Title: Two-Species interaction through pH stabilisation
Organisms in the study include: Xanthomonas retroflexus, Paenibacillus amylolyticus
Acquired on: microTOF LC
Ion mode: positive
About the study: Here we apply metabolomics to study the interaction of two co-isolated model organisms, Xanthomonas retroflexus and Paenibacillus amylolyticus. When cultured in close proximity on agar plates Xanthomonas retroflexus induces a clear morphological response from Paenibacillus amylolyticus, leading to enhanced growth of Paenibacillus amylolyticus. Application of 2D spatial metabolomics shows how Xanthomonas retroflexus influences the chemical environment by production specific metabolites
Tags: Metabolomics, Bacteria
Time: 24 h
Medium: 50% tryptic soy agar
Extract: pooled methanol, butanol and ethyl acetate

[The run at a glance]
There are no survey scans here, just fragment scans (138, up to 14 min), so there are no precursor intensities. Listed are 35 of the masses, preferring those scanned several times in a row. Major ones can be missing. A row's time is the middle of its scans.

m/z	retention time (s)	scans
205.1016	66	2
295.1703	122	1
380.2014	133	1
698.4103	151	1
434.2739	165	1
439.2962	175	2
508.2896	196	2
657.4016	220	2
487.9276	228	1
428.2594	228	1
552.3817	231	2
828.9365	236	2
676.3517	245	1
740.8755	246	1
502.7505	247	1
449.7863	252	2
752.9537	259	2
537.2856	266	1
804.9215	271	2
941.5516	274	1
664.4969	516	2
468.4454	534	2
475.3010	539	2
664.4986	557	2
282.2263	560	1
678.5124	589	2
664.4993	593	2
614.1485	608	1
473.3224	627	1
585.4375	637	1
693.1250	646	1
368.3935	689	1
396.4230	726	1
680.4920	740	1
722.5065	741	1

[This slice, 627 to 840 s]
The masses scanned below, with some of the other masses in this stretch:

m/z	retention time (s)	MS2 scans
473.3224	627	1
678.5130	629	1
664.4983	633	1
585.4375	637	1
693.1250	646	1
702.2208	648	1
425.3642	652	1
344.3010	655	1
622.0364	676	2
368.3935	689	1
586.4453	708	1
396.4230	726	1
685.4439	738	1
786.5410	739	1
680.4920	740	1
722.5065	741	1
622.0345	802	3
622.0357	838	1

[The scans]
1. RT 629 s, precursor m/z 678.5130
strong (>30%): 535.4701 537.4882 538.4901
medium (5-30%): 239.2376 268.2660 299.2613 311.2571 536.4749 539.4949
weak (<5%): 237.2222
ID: Likely formula C36H72NO8P ([M+H]+, ion C36H73NO8P+). This scan alone may not settle the call. Confidence 0.86.
Peak formulas, by exact mass: 537.4882: C34H65O4+; 311.2571: C19H35O3+; 299.2613: C18H35O3+; 268.2660: C17H34NO+; 239.2376: C16H31O+; 237.2222: C16H29O+

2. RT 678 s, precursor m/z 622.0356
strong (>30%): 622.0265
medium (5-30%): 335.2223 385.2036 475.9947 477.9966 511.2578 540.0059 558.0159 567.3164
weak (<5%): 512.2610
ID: Likely inorganic or metal-containing ion. This scan alone may not settle the call. Confidence 0.75.

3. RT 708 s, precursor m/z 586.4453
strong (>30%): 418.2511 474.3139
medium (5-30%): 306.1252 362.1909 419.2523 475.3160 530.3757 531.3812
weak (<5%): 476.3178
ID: Likely formula C36H60NO3P ([M+H]+, ion C36H61NO3P+). Confidence 0.83.
Peak formulas, by exact mass: 530.3757: C32H53NO3P+ loss of C4H8; 474.3139: C28H45NO3P+; 418.2511: C24H37NO3P+; 362.1909: C20H29NO3P+; 306.1252: C16H21NO3P+
Structure candidates for C36H60NO3P [M+H]+, most likely first: CCCCN(CCCC)P(=O)(Oc1ccc(C(C)(C)C)cc1C(C)(C)C)Oc1ccc(C(C)(C)C)cc1C(C)(C)C (in silico) 0.11; CC(C)(C)c1cc(C(C)(C)C)c(OP(N)(=O)Oc2c(C(C)(C)C)cc(C(C)(C)C)cc2C(C)(C)C)c(C(C)(C)C)c1 (in silico) 0.03; not listed 0.86

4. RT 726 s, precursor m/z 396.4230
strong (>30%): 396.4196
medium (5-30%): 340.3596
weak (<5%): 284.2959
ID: Likely formula C26H53NO ([M+H]+, ion C26H54NO+). Confidence 0.81. Likely class: Fatty Acyls.
Peak formulas, by exact mass: 396.4196: C26H54NO+ precursor; 340.3596: C22H46NO+ loss of C4H8; 284.2959: C18H38NO+
Structure candidates for C26H53NO [M+H]+, most likely first: N,N-dibutyloctadecanamide, CCCCCCCCCCCCCCCCCC(=O)N(CCCC)CCCC 0.20; N,N-bis(2-methylpropyl)octadecanamide, CCCCCCCCCCCCCCCCCC(=O)N(CC(C)C)CC(C)C 0.09; 16-methyl-N-octylheptadecanamide, CCCCCCCCNC(=O)CCCCCCCCCCCCCCC(C)C 0.04; not listed 0.67

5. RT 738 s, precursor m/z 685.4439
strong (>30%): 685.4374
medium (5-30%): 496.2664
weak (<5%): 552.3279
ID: Tentative composition C42H63NaO4P+. Another ion of the same compound would help confirm this.

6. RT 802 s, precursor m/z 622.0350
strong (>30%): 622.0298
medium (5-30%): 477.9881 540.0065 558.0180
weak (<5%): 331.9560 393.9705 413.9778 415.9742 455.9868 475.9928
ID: Likely inorganic or metal-containing ion. This scan alone may not settle the call. Confidence 0.73.

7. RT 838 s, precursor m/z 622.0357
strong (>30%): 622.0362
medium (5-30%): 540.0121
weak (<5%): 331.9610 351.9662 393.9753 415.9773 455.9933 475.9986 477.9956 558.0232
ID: Likely inorganic or metal-containing ion. This scan alone may not settle the call. Confidence 0.57.

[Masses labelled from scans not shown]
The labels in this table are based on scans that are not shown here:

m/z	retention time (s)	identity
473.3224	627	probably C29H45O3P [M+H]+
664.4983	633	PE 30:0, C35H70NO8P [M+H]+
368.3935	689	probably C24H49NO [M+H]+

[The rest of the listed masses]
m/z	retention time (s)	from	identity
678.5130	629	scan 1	probably C36H72NO8P [M+H]+
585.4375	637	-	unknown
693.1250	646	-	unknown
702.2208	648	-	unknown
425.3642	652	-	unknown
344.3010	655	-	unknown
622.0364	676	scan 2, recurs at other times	probably an inorganic or metal-containing ion (perhaps background, or a peak's tail)
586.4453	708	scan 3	probably C36H60NO3P [M+H]+
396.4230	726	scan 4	probably C26H53NO [M+H]+
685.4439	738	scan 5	tentatively C42H63NaO4P+
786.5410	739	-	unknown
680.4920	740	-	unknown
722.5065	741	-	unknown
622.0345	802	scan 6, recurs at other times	probably an inorganic or metal-containing ion (perhaps background, or a peak's tail)
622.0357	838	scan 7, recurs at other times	probably an inorganic or metal-containing ion (perhaps background, or a peak's tail)